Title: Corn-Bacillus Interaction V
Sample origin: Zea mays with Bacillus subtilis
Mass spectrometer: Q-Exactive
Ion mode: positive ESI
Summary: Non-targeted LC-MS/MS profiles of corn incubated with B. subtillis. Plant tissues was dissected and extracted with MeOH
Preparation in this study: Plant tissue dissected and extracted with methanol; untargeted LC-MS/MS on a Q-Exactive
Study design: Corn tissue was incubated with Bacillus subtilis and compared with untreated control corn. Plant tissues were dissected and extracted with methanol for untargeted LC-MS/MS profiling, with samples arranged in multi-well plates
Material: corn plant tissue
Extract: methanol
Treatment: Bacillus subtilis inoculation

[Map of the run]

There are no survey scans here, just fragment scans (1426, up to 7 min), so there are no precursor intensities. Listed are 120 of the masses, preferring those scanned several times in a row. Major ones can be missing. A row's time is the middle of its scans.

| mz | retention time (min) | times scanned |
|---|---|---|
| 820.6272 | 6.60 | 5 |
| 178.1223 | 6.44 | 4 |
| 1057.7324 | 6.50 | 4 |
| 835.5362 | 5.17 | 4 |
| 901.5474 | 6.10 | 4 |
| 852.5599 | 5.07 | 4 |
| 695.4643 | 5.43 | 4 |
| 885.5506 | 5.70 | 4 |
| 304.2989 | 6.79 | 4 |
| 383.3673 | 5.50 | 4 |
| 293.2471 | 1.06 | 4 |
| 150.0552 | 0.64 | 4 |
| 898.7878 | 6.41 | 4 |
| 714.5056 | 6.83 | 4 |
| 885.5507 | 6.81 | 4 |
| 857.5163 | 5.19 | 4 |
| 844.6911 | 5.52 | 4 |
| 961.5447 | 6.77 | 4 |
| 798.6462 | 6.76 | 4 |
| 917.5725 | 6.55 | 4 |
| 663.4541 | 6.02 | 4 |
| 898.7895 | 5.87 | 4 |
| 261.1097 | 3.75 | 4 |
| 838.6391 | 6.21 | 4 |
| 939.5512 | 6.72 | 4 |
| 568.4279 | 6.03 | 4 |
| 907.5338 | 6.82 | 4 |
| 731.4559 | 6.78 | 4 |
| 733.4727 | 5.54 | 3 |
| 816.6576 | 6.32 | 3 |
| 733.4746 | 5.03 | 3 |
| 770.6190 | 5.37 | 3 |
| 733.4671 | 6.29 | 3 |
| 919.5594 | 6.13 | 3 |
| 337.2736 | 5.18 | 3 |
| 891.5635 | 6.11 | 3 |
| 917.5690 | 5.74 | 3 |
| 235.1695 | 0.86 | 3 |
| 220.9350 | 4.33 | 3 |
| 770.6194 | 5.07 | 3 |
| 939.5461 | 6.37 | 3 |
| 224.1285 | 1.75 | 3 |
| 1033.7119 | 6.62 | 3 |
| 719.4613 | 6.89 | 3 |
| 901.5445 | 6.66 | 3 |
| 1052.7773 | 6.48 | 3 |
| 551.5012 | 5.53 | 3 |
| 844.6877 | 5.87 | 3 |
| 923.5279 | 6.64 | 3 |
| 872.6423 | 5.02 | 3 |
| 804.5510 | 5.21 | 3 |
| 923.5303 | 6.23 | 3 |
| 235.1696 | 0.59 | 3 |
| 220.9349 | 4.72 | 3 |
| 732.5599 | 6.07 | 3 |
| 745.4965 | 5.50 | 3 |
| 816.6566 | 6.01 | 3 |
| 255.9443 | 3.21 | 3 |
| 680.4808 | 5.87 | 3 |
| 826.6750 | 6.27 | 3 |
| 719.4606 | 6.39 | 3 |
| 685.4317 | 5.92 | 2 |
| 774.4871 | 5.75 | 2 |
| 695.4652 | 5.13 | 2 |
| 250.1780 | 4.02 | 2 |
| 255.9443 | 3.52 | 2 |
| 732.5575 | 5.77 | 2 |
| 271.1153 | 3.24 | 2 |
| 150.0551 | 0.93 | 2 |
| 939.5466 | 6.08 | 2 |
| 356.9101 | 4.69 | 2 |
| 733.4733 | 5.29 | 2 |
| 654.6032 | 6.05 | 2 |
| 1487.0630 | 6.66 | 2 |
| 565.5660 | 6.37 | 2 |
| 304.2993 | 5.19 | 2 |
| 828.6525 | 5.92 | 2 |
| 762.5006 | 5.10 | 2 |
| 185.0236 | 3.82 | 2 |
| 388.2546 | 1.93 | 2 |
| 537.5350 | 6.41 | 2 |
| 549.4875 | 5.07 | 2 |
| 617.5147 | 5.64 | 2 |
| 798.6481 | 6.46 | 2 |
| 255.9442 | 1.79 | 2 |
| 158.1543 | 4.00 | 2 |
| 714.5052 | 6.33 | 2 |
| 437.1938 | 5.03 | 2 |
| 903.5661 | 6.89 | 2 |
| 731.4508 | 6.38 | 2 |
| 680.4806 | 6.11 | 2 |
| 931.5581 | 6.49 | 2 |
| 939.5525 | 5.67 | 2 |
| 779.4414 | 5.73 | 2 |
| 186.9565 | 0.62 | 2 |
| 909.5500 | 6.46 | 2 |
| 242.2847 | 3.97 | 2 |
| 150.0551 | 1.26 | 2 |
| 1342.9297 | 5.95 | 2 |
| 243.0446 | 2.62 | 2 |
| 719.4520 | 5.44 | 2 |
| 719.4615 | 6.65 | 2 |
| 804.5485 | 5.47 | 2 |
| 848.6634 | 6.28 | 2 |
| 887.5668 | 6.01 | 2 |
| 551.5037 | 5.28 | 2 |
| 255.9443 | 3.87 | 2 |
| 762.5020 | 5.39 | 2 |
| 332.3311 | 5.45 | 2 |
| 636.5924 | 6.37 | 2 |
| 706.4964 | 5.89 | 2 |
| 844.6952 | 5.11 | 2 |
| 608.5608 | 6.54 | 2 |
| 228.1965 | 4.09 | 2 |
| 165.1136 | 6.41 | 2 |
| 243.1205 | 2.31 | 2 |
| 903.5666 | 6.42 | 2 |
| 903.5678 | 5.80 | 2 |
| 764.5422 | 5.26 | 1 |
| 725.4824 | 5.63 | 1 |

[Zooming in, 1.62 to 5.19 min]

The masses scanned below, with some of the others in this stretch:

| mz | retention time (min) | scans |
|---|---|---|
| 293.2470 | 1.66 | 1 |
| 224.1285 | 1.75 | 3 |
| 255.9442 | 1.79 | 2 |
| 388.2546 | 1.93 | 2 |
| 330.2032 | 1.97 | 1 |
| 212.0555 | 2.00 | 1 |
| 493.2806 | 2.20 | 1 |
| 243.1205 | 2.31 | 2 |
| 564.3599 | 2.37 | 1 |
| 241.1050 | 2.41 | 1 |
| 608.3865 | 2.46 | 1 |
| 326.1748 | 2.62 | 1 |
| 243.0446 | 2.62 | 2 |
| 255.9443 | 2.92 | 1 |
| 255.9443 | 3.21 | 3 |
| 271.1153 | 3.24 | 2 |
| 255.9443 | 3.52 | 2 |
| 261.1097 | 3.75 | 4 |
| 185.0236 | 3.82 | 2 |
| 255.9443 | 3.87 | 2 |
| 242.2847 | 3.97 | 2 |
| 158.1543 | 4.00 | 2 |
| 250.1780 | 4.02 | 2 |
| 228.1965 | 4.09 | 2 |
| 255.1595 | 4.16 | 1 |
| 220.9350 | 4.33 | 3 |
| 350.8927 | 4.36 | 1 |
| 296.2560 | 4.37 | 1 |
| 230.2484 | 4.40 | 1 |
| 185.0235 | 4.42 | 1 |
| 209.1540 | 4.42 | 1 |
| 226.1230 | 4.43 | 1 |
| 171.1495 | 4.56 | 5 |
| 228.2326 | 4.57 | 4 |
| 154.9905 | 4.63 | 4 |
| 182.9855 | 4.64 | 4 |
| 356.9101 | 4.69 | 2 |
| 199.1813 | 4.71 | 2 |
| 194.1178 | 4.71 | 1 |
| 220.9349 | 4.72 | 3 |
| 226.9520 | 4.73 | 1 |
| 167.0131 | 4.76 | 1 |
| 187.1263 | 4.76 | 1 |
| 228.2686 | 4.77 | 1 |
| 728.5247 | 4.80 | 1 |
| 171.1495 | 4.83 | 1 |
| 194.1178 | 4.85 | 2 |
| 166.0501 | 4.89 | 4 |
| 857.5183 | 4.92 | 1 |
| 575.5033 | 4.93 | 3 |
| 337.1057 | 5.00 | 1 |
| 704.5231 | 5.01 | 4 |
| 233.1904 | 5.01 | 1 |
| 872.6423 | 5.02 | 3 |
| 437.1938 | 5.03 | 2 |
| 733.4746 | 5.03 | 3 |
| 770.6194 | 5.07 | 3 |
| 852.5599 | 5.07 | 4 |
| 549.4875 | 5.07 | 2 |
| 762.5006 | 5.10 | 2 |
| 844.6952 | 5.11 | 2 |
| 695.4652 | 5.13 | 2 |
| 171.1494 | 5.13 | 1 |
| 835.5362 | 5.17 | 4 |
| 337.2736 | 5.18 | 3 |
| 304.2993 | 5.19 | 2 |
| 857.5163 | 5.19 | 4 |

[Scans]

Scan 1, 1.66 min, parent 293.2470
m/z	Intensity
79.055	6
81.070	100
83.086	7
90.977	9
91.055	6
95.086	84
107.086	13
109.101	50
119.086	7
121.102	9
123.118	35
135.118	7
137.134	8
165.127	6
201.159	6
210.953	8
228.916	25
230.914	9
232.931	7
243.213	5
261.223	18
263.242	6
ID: Probably FA 18:3 methyl ester, C19H32O2, as [M+H]+. Estimated probability 0.70.
Peak assignments:
  79.055 = C6H7+
  81.070 = C6H9+
  83.086 = C6H11+
  91.055 = C7H7+
  95.086 = C7H11+ loss of C12H22O2
  107.086 = C8H11+ loss of C11H22O2
  109.101 = C8H13+ loss of C11H20O2
  119.086 = C9H11+ loss of C10H22O2
  121.102 = C9H13+ loss of C10H20O2
  135.118 = C10H15+ loss of C9H18O2
  165.127 = C11H17O+ loss of C8H16O
  261.223 = C18H29O+ loss of CH4O

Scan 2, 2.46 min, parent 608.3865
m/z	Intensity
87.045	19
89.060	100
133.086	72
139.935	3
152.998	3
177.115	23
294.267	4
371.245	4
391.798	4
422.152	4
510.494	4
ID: Ion formula C26H58NO14+; adduct and structure open. Estimated probability 0.99. Likely class: Organooxygen compounds.
Peak assignments:
  87.045 = C4H7O2+
  89.060 = C4H9O2+
  133.086 = C6H13O3+
  177.115 = C11H15NO+•

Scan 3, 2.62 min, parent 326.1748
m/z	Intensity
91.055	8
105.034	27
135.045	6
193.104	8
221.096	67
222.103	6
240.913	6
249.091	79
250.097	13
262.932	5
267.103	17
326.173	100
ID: Tentative composition C20H24NO3+. Estimated probability 0.51.
Peak assignments:
  91.055 = C7H7+
  105.034 = C7H5O+
  135.045 = C8H7O2+ loss of C12H17NO
  221.096 = C16H13O+ loss of C4H11NO2
  249.091 = C17H13O2+
  250.097 = C17H14O2+•
  267.103 = C17H15O3+ loss of C3H9N
  326.173 = C20H24NO3+ (precursor)

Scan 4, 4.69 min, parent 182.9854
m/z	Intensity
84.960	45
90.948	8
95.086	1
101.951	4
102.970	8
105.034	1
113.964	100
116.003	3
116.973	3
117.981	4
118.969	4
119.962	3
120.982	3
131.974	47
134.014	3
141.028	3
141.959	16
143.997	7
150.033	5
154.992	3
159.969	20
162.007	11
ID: Reads as inorganic or metal-containing ion. Estimated probability 0.80.

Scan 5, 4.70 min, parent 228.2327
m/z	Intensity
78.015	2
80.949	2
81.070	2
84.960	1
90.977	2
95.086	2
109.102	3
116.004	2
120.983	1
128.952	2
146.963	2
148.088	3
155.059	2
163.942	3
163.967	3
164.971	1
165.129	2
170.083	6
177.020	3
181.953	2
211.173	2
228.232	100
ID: Tentative composition C14H30NO+. This scan alone may not settle the call.

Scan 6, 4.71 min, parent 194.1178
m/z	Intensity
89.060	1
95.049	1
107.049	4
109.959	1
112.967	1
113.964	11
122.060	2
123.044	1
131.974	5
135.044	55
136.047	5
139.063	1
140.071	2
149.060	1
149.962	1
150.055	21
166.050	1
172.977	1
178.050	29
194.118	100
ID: Ion C11H16NO2+, likely [M+H]+ of C11H15NO2; structure open. Estimated probability 0.74.
Peak assignments:
  107.049 = C7H7O+ loss of C4H9NO
  135.044 = C8H7O2+ loss of C3H9N
  150.055 = C8H8NO2+ loss of C3H8
  194.118 = C11H16NO2+ (precursor)

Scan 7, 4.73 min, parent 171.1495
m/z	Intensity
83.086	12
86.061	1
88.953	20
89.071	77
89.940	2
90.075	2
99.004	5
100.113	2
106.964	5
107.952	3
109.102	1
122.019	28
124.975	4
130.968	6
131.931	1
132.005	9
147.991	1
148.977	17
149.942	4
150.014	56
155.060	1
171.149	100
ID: Tentative composition C9H19N2O+. This scan alone may not settle the call.

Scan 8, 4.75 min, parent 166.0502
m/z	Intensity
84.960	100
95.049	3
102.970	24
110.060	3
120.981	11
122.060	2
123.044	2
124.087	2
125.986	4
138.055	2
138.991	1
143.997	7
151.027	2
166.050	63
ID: Probably not a sample metabolite as such: calcium adduct ion, CaC2H12N3O3+. Estimated probability 0.59.

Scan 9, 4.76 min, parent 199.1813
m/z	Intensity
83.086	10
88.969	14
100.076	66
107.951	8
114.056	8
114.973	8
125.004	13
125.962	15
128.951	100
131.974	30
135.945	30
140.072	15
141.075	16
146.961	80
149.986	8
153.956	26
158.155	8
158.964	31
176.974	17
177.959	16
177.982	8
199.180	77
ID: Tentative composition C11H23N2O+. The call may need more than this one scan. Much of the strong signal is not assigned to this ion.

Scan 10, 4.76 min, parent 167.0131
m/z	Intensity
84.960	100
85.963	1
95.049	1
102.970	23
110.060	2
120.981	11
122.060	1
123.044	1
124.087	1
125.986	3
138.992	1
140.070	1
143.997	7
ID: Reads as inorganic or metal-containing ion. Estimated probability 0.80.

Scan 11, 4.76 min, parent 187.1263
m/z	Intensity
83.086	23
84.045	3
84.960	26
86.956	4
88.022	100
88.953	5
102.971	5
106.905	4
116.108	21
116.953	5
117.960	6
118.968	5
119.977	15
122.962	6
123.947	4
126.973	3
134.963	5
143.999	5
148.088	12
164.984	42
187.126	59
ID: Tentative composition C9H19N2S+. Estimated probability 0.52.
Peak assignments:
  83.086 = C6H11+ loss of C3H8N2S
  88.022 = C3H6NS+ loss of C6H13N
  187.126 = C9H19N2S+ (precursor)
Ranked candidates for C9H18N2S [M+H]+:
  3-cyclohexyl-1,1-dimethylthiourea, CN(C)C(=S)NC1CCCCC1 (0.37)
  not listed (0.63)

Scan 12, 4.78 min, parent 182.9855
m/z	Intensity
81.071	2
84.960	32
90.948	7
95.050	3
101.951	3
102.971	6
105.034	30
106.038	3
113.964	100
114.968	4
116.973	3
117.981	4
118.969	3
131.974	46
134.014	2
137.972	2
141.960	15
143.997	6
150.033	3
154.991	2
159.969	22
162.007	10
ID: Reads as inorganic or metal-containing ion. Estimated probability 0.80.

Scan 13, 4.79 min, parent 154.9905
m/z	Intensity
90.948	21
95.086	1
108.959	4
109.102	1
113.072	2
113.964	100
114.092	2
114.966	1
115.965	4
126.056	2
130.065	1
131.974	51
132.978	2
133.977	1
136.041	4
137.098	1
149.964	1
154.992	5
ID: Reads as inorganic or metal-containing ion. Estimated probability 0.80.

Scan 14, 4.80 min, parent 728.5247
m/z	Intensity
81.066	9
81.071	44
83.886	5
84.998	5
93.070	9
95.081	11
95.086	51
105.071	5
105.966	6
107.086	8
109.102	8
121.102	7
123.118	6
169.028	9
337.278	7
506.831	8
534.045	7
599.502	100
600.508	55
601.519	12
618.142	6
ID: [M+NH4]+ of C40H71O8P; a weak lead is CCCC=CCC=CCCCCCCCC(=O)OCC(COP(=O)(O)OCCC)OC(=O)CCCCCCCC=CCC=CCCCCC or something close to it. Estimated probability 0.51.
Peak assignments:
  81.071 = C6H9+
  93.070 = C7H9+
  95.086 = C7H11+
  105.071 = C8H9+
  107.086 = C8H11+
  121.102 = C9H13+
  123.118 = C9H15+
  599.502 = C39H67O4+
  600.508 = C39H68O4+•
  601.519 = C39H69O4+ loss of CH6NO4P

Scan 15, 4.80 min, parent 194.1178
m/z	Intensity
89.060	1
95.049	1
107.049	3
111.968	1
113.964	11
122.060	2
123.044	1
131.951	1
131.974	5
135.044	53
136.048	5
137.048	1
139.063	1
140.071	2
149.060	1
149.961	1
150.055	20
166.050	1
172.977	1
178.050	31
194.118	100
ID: Ion C11H16NO2+, likely [M+H]+ of C11H15NO2; structure open. Estimated probability 0.74.
Peak assignments:
  107.049 = C7H7O+ loss of C4H9NO
  135.044 = C8H7O2+ loss of C3H9N
  150.055 = C8H8NO2+ loss of C3H8
  194.118 = C11H16NO2+ (precursor)

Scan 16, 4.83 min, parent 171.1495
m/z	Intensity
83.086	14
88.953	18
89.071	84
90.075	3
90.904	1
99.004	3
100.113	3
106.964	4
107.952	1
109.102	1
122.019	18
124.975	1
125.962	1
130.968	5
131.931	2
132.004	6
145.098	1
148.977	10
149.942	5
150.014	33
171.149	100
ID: Ion C9H19N2O+, likely [M+H]+ of C9H18N2O; structure open. This scan alone may not settle the call. Estimated probability 0.78.
Peak assignments:
  83.086 = C6H11+ loss of C3H8N2O
  89.071 = C3H9N2O+ loss of C6H10
  100.113 = C6H14N+ loss of C3H5NO
  171.149 = C9H19N2O+ (precursor)

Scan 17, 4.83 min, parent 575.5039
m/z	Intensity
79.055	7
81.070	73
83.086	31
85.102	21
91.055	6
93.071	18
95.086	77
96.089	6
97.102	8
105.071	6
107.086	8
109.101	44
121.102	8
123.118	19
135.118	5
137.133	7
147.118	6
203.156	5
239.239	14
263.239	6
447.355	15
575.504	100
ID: Tentative composition C37H67O4+. The call may need more than this one scan. Estimated probability 0.68.
Peak assignments:
  79.055 = C6H7+
  81.070 = C6H9+
  83.086 = C6H11+
  85.102 = C6H13+
  91.055 = C7H7+
  93.071 = C7H9+
  95.086 = C7H11+
  97.102 = C7H13+
  107.086 = C8H11+
  109.101 = C8H13+
  121.102 = C9H13+
  135.118 = C10H15+
  137.133 = C10H17+
  575.504 = C37H67O4+ (precursor)

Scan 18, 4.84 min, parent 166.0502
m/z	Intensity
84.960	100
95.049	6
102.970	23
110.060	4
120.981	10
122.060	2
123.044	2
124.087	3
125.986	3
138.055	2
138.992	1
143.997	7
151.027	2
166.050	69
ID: Probably not a sample metabolite as such: calcium adduct ion, CaC2H12N3O3+. Estimated probability 0.59.

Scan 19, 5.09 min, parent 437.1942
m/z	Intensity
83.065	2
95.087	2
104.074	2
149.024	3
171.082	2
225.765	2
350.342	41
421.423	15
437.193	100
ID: Tentative composition C24H30NaO6+. This scan alone may not settle the call.

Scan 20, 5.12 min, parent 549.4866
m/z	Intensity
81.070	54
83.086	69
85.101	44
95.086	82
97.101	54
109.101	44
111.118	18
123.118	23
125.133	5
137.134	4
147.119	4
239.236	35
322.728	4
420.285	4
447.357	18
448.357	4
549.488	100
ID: Ion formula C35H65O4+; adduct and structure open. Estimated probability 0.99.
Peak assignments:
  81.070 = C6H9+
  83.086 = C6H11+
  85.101 = C6H13+
  95.086 = C7H11+
  97.101 = C7H13+
  109.101 = C8H13+
  125.133 = C9H17+
  239.236 = C16H31O+
  549.488 = C35H65O4+ (precursor)

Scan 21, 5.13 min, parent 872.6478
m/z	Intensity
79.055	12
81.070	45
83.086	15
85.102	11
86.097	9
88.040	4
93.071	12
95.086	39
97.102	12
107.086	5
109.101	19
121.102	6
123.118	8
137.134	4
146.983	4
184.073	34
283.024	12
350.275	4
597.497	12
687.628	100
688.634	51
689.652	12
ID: Small ions: 123.118 C9H15+, 121.102 C9H13+, 109.101 C8H13+, 107.086 C8H11+, 97.102 C7H13+, 95.086 C7H11+, 93.071 C7H9+, 86.097 C5H12N+, 85.102 C6H13+, 83.086 C6H11+, 81.070 C6H9+, 79.055 C6H7+.

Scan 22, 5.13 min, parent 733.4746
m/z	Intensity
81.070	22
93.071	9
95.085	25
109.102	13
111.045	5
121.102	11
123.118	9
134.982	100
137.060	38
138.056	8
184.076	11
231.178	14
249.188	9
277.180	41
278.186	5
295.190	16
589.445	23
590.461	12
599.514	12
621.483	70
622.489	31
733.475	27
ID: [M+Na]+ of C40H71O8P; a weak lead is CCCCCC=CCC=CCCCCCCCC(=O)OCC(COP(=O)(O)OC)OC(=O)CCCCCCCC=CCC=CCCCCC or something close to it. This scan alone may not settle the call. Estimated probability 0.57.
Peak assignments:
  81.070 = C6H9+
  93.071 = C7H9+
  95.085 = C7H11+
  111.045 = C6H7O2+
  134.982 = CH5NaO4P+
  137.060 = C8H9O2+
  277.180 = C17H25O3+
  733.475 = C40H71NaO8P+ (precursor)

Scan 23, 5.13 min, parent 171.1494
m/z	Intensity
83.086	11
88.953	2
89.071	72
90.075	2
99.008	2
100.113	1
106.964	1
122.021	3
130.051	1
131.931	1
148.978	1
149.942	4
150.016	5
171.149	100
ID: Ion C9H19N2O+, likely [M+H]+ of C9H18N2O; structure open. This scan alone may not settle the call. Estimated probability 0.87.
Peak assignments:
  83.086 = C6H11+ loss of C3H8N2O
  89.071 = C3H9N2O+ loss of C6H10
  171.149 = C9H19N2O+ (precursor)
Ranked candidates for C9H18N2O [M+H]+:
  1-Cyclohexyl-3-ethylurea, CCNC(=O)NC1CCCCC1 (0.11)
  not listed (0.89)

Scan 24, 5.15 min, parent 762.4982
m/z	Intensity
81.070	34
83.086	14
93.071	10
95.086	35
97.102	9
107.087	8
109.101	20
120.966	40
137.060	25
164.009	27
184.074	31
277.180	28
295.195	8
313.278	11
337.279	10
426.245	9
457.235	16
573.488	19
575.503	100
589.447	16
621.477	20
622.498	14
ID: Losses from the precursor: C2H8NO4P to 621.477. Small ions: 109.101 C8H13+, 97.102 C7H13+, 95.086 C7H11+, 93.071 C7H9+, 83.086 C6H11+, 81.070 C6H9+.

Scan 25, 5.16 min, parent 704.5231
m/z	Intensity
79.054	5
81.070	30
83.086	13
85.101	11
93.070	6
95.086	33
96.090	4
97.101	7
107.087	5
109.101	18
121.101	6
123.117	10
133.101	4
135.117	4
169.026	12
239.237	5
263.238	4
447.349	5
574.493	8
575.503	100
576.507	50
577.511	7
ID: Ion C38H75NO8P+, likely [M+NH4]+ of C38H71O8P; structure open. Estimated probability 0.97. Likely class: Glycerophospholipids.
Peak assignments:
  79.054 = C6H7+
  81.070 = C6H9+
  83.086 = C6H11+
  85.101 = C6H13+
  93.070 = C7H9+
  95.086 = C7H11+
  97.101 = C7H13+
  109.101 = C8H13+
  121.101 = C9H13+
  123.117 = C9H15+
  169.026 = C4H10O5P+
  239.237 = C16H31O+
  263.238 = C18H31O+
  574.493 = C33H69NO4P+ loss of C5H6O4
  575.503 = C37H67O4+

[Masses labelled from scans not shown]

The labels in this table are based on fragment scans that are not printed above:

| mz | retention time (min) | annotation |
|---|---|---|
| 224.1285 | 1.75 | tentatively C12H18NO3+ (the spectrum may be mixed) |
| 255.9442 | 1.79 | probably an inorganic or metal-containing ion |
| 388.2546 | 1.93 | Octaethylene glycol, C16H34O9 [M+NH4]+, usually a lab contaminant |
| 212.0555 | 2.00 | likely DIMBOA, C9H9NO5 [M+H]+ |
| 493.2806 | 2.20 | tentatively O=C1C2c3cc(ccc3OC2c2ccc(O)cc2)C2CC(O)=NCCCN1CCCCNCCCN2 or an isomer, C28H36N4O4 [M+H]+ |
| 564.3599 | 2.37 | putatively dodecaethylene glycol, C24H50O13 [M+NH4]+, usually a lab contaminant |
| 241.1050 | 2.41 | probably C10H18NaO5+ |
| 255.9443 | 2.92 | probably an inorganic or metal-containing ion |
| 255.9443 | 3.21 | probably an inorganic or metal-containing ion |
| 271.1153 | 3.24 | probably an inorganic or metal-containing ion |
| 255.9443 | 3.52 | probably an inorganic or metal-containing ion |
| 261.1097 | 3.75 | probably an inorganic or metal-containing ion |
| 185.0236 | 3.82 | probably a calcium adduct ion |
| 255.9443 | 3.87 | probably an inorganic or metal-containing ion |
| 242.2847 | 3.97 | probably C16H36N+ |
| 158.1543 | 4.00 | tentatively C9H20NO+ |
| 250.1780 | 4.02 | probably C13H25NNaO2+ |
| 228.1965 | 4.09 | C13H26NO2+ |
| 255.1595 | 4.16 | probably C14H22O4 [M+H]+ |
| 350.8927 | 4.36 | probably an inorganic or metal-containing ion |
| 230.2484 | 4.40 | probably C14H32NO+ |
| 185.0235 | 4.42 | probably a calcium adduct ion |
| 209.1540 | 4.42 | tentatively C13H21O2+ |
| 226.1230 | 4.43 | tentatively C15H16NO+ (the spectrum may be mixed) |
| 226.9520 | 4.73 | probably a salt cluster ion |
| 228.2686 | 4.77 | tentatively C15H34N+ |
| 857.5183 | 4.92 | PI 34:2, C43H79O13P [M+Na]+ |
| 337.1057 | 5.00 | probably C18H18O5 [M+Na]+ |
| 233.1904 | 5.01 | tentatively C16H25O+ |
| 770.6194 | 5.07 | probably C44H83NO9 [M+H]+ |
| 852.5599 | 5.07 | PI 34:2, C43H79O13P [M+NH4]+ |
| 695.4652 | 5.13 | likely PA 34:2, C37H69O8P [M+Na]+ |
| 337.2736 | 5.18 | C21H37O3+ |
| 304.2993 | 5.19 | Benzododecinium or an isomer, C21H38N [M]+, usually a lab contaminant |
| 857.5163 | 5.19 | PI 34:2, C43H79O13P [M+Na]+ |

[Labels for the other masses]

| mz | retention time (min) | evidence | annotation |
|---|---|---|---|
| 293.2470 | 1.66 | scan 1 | likely FA 18:3 methyl ester, C19H32O2 [M+H]+ |
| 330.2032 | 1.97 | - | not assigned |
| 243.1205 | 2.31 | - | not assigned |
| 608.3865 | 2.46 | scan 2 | C26H58NO14+ |
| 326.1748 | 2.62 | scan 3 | tentatively C20H24NO3+ |
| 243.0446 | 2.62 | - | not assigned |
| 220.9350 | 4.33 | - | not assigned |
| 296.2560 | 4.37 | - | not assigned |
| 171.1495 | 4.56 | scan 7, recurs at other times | tentatively C9H19N2O+ (perhaps background, or a peak's tail) |
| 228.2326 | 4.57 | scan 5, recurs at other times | tentatively C14H30NO+ (perhaps background, or a peak's tail) |
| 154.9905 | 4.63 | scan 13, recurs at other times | probably an inorganic or metal-containing ion (perhaps background, or a peak's tail) |
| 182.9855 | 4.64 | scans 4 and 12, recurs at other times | probably an inorganic or metal-containing ion (perhaps background, or a peak's tail) |
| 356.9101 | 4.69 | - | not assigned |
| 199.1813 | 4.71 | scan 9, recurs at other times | tentatively C11H23N2O+ (the spectrum may be mixed) (perhaps background, or a peak's tail) |
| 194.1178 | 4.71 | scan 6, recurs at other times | probably C11H15NO2 [M+H]+ (perhaps background, or a peak's tail) |
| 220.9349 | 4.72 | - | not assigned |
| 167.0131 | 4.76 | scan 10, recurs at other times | probably an inorganic or metal-containing ion (perhaps background, or a peak's tail) |
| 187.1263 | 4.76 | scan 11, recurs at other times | tentatively C9H19N2S+ (perhaps background, or a peak's tail) |
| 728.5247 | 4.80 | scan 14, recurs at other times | tentatively CCCC=CCC=CCCCCCCCC(=O)OCC(COP(=O)(O)OCCC)OC(=O)CCCCCCCC=CCC=CCCCCC or an isomer, C40H71O8P [M+NH4]+ (perhaps background, or a peak's tail) |
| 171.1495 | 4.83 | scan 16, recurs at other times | probably C9H18N2O [M+H]+ (perhaps background, or a peak's tail) |
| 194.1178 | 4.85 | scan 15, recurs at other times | probably C11H15NO2 [M+H]+ (perhaps background, or a peak's tail) |
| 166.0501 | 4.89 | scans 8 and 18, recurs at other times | probably a calcium adduct ion (perhaps background, or a peak's tail) |
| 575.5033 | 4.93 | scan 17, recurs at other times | tentatively C37H67O4+ (perhaps background, or a peak's tail) |
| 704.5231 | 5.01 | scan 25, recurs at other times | probably C38H71O8P [M+NH4]+ (perhaps background, or a peak's tail) |
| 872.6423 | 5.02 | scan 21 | not assigned |
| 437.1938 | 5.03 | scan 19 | tentatively C24H30NaO6+ |
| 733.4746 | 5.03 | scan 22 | tentatively CCCCCC=CCC=CCCCCCCCC(=O)OCC(COP(=O)(O)OC)OC(=O)CCCCCCCC=CCC=CCCCCC or an isomer, C40H71O8P [M+Na]+ |
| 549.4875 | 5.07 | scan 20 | C35H65O4+ |
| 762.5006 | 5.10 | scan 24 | not assigned |
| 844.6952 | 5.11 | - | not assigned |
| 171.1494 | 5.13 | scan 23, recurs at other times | probably C9H18N2O [M+H]+ (perhaps background, or a peak's tail) |
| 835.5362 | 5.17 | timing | probably [M+H]+ of the molecule that gives 857.5163 (PI 34:2) |

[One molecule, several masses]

- At 5.19 min, 2 masses probably come from one molecule, PI 34:2 (C43H79O13P): 857.5163 [M+Na]+ and 835.5362 [M+H]+.